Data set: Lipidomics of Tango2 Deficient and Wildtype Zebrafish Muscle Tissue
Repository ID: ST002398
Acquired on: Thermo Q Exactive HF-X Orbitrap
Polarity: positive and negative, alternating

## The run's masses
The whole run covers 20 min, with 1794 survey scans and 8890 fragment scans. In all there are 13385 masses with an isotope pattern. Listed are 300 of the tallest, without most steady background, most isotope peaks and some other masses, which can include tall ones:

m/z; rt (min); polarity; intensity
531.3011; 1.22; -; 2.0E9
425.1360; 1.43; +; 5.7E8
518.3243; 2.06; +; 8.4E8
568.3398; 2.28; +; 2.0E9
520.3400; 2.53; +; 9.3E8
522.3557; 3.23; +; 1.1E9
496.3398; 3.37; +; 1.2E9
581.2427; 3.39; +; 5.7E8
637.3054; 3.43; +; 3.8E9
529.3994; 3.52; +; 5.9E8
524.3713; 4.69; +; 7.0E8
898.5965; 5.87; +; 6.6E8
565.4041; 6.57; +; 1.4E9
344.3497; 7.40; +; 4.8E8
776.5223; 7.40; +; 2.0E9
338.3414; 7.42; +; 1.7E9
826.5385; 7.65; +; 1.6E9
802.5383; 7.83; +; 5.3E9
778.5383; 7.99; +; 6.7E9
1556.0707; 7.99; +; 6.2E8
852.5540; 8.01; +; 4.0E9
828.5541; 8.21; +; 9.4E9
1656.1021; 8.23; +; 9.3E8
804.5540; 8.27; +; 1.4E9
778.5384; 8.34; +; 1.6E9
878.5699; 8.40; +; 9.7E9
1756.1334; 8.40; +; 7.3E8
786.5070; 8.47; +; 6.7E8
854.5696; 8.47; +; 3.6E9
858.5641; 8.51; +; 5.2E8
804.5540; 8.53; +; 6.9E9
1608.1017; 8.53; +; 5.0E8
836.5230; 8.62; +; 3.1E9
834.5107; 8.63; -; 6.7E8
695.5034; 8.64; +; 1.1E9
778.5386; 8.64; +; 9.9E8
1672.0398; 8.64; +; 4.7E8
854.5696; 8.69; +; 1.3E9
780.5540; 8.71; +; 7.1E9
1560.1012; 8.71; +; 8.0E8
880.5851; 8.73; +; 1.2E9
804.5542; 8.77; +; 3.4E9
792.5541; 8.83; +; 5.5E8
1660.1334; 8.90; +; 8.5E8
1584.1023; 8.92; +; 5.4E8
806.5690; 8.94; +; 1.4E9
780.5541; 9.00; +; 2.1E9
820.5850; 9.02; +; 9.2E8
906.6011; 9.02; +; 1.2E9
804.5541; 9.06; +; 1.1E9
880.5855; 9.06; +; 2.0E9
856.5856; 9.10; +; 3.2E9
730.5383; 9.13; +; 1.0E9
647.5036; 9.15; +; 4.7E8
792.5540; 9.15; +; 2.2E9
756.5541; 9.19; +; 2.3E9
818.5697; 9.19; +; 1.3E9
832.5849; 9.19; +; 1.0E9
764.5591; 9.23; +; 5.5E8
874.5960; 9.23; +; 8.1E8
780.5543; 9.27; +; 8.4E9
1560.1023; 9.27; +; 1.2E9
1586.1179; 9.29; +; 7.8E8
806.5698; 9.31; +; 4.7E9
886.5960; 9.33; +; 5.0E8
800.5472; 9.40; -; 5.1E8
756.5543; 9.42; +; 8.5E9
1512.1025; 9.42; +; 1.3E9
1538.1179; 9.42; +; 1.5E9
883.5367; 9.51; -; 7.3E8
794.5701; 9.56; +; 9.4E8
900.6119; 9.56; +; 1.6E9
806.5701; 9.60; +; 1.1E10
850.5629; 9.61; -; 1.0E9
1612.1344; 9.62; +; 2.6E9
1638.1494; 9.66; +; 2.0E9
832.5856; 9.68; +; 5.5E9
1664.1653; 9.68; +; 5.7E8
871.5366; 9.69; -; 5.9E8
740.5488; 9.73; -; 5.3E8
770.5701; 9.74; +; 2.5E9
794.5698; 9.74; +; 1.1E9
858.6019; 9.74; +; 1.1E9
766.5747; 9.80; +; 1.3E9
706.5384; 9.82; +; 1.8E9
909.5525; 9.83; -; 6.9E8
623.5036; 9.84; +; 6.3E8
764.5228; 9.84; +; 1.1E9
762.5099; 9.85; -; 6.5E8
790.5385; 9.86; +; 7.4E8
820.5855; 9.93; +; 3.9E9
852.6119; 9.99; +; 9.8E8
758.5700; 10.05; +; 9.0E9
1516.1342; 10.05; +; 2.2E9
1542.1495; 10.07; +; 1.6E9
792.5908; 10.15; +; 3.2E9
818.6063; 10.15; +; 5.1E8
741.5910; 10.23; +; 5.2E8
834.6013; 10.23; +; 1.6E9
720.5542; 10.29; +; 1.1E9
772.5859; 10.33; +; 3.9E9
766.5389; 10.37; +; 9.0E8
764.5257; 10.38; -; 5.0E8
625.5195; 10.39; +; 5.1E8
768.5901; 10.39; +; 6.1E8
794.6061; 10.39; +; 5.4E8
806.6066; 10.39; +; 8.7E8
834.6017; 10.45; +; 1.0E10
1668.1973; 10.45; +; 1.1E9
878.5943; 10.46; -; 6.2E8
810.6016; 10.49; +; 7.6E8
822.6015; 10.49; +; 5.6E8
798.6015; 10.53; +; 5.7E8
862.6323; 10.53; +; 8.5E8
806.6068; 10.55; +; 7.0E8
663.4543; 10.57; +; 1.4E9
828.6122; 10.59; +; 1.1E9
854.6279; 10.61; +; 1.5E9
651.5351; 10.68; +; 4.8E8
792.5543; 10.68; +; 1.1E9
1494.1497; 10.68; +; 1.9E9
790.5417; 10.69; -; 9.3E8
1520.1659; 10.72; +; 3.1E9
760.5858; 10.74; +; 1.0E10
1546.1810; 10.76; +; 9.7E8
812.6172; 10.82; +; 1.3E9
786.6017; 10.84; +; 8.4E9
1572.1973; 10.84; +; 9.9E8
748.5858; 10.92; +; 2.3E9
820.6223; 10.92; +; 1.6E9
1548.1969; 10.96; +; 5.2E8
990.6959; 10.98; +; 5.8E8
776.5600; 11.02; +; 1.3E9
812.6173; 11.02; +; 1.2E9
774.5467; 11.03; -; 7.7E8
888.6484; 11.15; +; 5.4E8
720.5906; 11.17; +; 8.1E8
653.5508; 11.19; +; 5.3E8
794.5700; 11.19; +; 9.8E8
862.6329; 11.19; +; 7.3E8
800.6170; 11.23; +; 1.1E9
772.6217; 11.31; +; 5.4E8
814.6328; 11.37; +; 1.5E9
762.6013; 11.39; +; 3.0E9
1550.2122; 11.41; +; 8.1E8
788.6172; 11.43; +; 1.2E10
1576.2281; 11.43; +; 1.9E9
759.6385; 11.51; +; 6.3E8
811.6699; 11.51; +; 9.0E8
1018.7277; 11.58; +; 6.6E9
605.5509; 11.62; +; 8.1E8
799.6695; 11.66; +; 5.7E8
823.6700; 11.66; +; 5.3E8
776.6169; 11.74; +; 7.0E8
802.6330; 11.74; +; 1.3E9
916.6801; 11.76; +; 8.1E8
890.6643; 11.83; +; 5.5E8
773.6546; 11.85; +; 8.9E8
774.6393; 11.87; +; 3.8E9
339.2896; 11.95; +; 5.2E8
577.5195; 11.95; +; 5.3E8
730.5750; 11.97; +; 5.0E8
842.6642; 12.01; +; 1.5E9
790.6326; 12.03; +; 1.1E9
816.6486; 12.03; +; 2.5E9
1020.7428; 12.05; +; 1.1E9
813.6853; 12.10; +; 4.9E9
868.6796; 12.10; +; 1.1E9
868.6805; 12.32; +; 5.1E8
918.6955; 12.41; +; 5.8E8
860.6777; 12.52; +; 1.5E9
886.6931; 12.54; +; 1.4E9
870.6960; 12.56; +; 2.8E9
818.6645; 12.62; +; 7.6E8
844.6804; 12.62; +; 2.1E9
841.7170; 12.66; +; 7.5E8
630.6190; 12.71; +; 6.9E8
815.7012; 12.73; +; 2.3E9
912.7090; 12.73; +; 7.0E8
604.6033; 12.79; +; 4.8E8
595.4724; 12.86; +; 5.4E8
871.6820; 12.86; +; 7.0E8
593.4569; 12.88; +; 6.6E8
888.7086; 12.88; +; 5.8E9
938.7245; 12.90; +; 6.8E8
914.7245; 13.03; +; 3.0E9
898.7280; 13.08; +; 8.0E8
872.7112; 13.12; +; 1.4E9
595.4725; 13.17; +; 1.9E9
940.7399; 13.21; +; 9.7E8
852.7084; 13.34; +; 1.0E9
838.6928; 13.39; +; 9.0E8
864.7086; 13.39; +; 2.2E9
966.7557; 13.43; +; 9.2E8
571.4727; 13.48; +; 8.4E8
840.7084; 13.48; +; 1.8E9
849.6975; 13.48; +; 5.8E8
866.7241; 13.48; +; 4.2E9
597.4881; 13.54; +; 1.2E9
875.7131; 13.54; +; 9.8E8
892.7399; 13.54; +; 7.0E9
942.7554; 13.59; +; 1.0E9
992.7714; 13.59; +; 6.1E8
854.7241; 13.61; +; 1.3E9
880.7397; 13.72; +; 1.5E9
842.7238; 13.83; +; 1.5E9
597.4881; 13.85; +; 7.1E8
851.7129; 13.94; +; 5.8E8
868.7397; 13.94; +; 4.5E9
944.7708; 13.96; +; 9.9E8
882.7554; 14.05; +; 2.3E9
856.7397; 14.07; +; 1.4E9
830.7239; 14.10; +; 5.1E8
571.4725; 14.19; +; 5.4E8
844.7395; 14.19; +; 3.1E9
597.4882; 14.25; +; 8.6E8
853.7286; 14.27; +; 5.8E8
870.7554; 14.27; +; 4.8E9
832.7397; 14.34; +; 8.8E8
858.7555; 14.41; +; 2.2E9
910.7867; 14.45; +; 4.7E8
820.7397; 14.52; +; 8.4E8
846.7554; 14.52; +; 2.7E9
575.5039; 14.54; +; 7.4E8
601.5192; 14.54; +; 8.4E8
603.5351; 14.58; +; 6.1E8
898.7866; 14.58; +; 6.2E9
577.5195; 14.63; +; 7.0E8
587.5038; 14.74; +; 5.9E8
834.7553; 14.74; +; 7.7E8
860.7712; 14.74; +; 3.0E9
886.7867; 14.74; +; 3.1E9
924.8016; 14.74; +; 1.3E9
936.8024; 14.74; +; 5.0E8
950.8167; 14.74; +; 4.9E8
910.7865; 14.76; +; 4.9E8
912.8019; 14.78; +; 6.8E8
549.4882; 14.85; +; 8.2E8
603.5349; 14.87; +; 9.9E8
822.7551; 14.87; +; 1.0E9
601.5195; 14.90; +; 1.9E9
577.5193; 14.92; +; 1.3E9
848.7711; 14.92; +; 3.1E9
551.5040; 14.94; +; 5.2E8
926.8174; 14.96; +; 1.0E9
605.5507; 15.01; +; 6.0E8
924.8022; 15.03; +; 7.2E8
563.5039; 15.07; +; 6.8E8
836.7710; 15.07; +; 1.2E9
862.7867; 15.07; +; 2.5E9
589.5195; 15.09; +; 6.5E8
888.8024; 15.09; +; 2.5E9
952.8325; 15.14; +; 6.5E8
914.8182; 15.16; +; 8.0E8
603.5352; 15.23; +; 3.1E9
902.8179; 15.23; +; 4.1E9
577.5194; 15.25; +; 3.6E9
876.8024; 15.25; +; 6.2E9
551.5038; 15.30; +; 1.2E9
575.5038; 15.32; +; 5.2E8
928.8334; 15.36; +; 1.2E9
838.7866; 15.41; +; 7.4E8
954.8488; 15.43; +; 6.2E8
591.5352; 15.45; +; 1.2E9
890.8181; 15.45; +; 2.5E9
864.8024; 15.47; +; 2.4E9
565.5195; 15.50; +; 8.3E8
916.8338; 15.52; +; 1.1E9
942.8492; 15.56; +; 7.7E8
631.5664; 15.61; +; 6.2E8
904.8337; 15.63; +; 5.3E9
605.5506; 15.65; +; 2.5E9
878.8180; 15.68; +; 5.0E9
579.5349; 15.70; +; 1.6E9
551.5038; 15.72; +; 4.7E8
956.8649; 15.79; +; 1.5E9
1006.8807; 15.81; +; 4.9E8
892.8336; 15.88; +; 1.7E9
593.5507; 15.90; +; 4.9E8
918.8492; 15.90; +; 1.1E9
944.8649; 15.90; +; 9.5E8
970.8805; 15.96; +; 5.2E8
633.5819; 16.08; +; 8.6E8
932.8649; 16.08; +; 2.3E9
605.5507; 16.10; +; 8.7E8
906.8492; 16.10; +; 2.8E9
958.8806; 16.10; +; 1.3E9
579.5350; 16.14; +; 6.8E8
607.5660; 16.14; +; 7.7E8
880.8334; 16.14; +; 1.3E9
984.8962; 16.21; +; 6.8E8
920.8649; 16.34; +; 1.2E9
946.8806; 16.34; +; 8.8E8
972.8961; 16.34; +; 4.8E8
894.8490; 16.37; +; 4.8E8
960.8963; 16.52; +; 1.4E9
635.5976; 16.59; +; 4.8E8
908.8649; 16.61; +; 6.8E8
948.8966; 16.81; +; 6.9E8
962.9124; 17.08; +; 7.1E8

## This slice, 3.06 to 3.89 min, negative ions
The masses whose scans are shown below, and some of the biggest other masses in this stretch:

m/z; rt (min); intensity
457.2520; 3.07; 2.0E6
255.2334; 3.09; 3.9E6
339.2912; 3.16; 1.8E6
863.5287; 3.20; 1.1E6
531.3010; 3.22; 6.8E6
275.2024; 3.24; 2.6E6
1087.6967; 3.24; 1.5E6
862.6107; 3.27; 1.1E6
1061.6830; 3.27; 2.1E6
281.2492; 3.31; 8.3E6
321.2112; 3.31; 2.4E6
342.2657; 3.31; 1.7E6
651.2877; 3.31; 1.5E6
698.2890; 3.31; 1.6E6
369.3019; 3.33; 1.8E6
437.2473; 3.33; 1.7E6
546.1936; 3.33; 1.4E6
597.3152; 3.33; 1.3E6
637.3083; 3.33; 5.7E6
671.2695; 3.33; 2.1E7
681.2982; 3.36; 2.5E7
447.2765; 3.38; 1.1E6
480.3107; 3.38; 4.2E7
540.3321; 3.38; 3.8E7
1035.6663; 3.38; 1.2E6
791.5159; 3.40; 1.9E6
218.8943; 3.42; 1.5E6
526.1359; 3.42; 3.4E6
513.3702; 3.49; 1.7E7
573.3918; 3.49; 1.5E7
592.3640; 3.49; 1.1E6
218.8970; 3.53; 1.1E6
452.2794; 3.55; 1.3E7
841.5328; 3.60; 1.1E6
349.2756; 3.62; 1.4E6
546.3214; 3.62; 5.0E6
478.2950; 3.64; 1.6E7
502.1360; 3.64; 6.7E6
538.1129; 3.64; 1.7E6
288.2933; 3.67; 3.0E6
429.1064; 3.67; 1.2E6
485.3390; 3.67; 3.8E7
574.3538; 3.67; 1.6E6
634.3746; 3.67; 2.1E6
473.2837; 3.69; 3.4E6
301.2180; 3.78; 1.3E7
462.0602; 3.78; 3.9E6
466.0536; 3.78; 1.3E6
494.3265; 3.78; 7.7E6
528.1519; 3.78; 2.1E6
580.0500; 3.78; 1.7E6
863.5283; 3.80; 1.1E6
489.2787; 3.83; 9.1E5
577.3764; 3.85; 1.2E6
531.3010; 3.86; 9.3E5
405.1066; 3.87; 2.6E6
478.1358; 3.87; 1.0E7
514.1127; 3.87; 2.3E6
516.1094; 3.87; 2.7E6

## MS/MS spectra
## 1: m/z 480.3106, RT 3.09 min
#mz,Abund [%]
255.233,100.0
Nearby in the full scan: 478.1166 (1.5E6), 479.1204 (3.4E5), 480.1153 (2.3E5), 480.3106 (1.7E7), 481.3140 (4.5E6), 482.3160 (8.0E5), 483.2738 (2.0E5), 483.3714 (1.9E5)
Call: C23H47NO7P-; most likely C23H48NO7P as [M-H]-. No structure assigned. (p = 0.98). Likely class: Glycerophospholipids.
Assigned peaks:
  255.233 = C16H31O2-

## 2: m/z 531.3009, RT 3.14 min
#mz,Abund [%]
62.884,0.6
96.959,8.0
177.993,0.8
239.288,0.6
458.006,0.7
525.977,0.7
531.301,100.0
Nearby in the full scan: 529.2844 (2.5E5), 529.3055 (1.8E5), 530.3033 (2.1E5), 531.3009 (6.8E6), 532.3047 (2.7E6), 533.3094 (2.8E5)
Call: Ion formula probably C27H47O8S-.

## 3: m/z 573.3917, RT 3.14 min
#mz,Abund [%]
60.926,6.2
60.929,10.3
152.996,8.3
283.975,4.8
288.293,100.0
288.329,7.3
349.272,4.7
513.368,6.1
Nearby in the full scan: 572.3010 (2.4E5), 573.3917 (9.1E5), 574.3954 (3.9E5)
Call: Tentative formulas, best first: C33H53N2O6- 0.45.

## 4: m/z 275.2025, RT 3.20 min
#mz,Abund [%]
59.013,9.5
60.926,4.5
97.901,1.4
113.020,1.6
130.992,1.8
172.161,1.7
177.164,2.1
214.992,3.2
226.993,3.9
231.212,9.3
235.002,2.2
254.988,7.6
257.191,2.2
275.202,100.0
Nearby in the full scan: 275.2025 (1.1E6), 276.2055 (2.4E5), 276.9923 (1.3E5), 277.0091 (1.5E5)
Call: Ion formula C18H27O2-; adduct and structure open.

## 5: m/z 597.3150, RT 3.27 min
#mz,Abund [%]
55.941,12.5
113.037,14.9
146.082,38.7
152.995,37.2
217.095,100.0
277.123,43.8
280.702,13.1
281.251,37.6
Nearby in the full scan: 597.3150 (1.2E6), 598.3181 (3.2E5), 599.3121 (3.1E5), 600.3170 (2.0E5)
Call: Tentative formulas, best first: C28H45N4O10- 0.11.

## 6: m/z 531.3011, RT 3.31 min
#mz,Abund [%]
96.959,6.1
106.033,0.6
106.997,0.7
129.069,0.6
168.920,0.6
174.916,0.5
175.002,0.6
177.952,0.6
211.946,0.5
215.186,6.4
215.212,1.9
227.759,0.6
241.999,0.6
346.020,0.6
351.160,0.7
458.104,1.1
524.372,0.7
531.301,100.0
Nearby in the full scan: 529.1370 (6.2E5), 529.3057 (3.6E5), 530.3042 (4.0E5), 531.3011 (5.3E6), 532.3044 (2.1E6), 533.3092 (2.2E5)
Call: Ion formula probably C27H47O8S-. A better scan would help confirm this.

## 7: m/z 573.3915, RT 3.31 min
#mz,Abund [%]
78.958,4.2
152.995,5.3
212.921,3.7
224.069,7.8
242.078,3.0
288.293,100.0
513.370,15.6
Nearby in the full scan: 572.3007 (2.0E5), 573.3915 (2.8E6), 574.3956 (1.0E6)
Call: Tentative formulas, best first: C33H53N2O6- 0.46.

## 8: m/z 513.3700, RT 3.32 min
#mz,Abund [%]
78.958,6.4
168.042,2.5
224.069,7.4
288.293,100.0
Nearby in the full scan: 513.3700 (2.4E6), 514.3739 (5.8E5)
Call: Tentative formulas, best first: C23H53N4O6S- 0.36.

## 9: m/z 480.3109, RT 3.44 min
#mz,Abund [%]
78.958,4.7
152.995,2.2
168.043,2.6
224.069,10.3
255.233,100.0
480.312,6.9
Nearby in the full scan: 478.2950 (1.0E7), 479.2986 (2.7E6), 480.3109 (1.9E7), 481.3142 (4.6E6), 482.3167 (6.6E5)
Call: C23H47NO7P-; most likely C23H48NO7P as [M-H]-. No structure assigned. (p = 0.99). Likely class: Glycerophospholipids.
Assigned peaks:
  480.312 = C23H47NO7P- precursor
  255.233 = C16H31O2-

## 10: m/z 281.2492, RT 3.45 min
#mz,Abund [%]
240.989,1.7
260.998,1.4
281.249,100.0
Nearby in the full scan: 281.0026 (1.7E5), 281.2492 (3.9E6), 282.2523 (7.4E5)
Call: Ion formula C18H33O2-; adduct and structure open. Possibly formed in the source.

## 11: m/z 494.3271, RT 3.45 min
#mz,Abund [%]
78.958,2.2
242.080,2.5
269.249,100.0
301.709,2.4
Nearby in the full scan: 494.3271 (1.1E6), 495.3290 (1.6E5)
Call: C24H49NO7P-; most likely C24H50NO7P as [M-H]-. No structure assigned. (p = 0.90). Likely class: Glycerophospholipids.
Assigned peaks:
  269.249 = C17H33O2-

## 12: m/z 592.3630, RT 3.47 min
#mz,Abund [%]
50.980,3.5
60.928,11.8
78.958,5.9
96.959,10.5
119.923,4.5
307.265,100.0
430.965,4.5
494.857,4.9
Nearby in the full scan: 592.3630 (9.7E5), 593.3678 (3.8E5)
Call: Probably LPC 20:2, C28H54NO7P, as [M+HCOO]-. A better scan would help confirm this. (p = 0.75).
Assigned peaks:
  307.265 = C20H35O2-

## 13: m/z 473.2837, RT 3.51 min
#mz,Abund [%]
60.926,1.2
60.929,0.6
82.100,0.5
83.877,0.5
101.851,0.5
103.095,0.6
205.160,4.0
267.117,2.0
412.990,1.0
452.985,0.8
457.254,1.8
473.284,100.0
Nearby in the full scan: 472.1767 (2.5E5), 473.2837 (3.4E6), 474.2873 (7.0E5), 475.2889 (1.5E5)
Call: Ion formula probably C28H42O4P-. A better scan would help confirm this. (p = 0.69).
Assigned peaks:
  473.284 = C28H42O4P- precursor
  457.254 = C27H38O4P- (loss of CH4)
  267.117 = C14H20O3P-
  205.160 = C14H21O-

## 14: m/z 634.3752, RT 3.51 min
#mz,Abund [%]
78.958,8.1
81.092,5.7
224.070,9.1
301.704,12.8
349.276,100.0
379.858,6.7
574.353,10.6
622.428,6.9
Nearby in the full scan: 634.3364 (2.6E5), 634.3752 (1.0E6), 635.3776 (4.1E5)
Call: Tentative formulas, best first: C31H57NO10P- 0.23.

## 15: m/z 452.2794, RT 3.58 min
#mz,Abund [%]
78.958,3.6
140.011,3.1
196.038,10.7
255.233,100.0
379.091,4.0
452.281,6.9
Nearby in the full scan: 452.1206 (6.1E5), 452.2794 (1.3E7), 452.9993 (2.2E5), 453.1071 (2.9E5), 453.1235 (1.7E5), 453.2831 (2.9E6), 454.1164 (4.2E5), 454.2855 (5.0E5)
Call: lysophosphatidylethanolamine; LPE 16:0; C21H44NO7P; [M-H]-.
Assigned peaks:
  452.281 = C21H43NO7P- precursor
  255.233 = C16H31O2-
  196.038 = C5H11NO5P-

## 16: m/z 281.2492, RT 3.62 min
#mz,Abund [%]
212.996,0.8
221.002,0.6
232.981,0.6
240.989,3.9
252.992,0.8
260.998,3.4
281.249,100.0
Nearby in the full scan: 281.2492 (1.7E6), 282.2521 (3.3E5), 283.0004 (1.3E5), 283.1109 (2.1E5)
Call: Ion formula probably C18H33O2-. Possibly formed in the source.

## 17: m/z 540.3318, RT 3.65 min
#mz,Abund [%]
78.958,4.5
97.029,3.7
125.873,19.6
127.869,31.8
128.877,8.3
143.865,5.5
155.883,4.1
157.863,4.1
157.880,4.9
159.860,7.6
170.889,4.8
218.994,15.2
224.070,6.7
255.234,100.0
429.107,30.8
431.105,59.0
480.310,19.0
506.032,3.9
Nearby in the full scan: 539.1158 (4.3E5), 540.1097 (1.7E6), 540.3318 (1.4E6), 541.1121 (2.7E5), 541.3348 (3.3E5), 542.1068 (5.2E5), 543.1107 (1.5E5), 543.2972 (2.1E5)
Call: Ion formula C25H51NO9P-; adduct and structure open. The spectrum may be mixed.

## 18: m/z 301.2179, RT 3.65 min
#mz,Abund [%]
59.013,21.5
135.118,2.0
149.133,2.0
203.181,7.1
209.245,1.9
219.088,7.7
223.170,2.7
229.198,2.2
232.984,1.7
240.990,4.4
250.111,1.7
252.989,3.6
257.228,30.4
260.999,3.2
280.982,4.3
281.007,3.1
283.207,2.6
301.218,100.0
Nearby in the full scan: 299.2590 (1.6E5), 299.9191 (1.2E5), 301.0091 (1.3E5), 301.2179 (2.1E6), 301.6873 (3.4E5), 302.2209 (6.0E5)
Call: Ion formula C20H29O2-; adduct and structure open. A better scan would help confirm this.

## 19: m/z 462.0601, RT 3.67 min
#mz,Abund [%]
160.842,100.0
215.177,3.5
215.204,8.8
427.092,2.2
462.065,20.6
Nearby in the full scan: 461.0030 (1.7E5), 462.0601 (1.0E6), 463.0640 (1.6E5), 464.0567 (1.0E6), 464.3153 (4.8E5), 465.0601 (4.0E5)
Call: Likely inorganic or metal-containing ion. (p = 0.80)

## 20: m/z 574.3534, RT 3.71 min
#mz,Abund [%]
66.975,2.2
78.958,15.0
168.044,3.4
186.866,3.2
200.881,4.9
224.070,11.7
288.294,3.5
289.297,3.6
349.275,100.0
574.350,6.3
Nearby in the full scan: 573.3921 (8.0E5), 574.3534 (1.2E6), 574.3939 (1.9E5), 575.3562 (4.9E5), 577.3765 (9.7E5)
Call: Tentative formulas, best first: C29H53NO8P- 0.47; C36H48NO5- 0.40.

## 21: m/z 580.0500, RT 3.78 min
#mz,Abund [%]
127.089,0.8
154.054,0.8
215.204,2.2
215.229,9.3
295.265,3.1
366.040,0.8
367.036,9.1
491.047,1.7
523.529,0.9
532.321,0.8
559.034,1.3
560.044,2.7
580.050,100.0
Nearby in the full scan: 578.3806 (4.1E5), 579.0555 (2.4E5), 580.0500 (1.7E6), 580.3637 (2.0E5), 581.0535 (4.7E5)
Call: Neutral losses: HF to 560.044. Low-mass fragments fit 127.089 C6H11N2O-.

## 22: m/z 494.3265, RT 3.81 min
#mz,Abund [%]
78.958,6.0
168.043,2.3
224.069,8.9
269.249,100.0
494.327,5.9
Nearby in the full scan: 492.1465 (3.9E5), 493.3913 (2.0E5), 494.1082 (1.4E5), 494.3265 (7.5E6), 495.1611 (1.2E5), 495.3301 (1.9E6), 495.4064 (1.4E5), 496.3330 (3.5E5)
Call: C24H49NO7P-; most likely C24H50NO7P as [M-H]-. No structure assigned. (p = 0.91). Likely class: Glycerophospholipids.
Assigned peaks:
  494.327 = C24H49NO7P- precursor
  269.249 = C17H33O2-

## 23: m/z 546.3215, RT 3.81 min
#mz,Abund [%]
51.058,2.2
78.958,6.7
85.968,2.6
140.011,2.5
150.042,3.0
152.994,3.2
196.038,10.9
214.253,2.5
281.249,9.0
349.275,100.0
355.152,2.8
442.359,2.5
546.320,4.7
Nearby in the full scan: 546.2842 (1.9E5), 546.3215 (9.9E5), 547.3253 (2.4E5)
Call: C27H49NO8P-; most likely C27H50NO8P as [M-H]-. No structure assigned. (p = 0.96). Likely class: Glycerophospholipids.
Structure candidates for C27H50NO8P [M-H]-, most likely first:
  CCCCCc1oc(CCCCCCCCCCC(=O)OCC(O)COP(=O)(O)OCCN)c(C)c1C (in silico) 0.09
  CCCCCc1oc(CCCCCCCCCCC(=O)OC(CO)COP(=O)(O)OCCN)c(C)c1C (in silico) 0.04
  not listed 0.87
Assigned peaks:
  546.320 = C27H49NO8P- precursor
  349.275 = C22H37O3-
  281.249 = C18H33O2-
  196.038 = C5H11NO5P-

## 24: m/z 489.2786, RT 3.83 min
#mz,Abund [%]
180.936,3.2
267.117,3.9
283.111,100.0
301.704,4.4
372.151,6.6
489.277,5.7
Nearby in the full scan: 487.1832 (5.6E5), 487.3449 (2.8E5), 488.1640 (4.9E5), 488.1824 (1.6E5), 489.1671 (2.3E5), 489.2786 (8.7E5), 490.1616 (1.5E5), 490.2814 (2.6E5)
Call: Tentative formulas, best first: C28H42O5P- 0.22.

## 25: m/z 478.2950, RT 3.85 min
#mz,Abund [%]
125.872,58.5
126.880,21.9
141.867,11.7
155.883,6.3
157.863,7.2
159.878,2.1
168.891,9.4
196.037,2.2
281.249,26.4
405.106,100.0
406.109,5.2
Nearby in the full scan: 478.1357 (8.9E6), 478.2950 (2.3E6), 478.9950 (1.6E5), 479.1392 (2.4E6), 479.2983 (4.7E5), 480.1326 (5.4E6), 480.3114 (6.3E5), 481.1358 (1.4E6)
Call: Ion formula C23H45NO7P-; adduct and structure open. Some main peaks are unassigned, so the spectrum may be mixed. The spectrum may be mixed.

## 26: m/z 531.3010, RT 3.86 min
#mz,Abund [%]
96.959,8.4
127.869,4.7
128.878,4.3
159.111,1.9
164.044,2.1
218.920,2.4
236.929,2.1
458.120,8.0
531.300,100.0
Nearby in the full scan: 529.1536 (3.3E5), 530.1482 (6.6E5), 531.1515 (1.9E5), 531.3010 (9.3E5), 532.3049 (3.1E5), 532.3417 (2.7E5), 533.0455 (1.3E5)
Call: Ion formula probably C27H47O8S-.

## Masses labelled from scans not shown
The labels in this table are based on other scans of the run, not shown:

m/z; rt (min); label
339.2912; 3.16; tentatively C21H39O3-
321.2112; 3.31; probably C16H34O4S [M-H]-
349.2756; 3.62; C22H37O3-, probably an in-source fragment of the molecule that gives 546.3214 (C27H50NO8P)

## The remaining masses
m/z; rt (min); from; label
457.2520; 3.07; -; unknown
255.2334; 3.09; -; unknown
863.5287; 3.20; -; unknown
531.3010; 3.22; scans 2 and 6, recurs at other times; tentatively C27H47O8S- (perhaps background, or a peak's tail)
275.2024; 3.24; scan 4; probably C18H27O2-
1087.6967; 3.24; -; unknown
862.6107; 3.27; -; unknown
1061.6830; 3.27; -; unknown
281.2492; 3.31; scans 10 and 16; probably C18H33O2-
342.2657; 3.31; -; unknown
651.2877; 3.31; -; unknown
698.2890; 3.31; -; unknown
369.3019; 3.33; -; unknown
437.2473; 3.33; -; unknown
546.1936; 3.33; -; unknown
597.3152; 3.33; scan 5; unknown
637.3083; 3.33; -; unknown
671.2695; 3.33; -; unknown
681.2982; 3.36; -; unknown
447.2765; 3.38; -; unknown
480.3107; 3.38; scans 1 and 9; probably C23H48NO7P [M-H]-
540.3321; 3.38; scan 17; probably C25H51NO9P- (the spectrum may be mixed)
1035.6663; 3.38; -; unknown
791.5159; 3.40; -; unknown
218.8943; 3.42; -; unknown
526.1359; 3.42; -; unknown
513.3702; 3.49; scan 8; unknown
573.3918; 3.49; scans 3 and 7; unknown
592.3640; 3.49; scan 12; likely LPC 20:2, C28H54NO7P [M+HCOO]-
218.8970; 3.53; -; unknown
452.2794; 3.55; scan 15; LPE 16:0, C21H44NO7P [M-H]-
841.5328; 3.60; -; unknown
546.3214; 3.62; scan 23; probably C27H50NO8P [M-H]-
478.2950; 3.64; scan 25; probably C23H45NO7P- (the spectrum may be mixed)
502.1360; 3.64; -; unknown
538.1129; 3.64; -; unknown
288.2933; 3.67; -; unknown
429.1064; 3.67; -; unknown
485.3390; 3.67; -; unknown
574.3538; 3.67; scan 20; unknown
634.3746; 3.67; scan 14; unknown
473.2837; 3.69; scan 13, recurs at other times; tentatively C28H42O4P- (perhaps background, or a peak's tail)
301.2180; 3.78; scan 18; probably C20H29O2-
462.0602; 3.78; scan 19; probably an inorganic or metal-containing ion
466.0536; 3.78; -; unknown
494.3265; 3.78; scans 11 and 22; probably C24H50NO7P [M-H]-
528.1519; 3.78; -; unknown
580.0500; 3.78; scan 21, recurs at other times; unknown (perhaps background, or a peak's tail)
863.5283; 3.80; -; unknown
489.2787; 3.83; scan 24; unknown
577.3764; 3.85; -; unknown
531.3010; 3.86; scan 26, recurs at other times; tentatively C27H47O8S- (perhaps background, or a peak's tail)
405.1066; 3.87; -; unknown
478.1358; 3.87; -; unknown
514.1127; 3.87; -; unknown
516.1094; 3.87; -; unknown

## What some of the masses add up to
- At 3.62 min, 2 masses probably come from one molecule, C27H50NO8P: 546.3214 [M-H]- and 349.2756 fragment.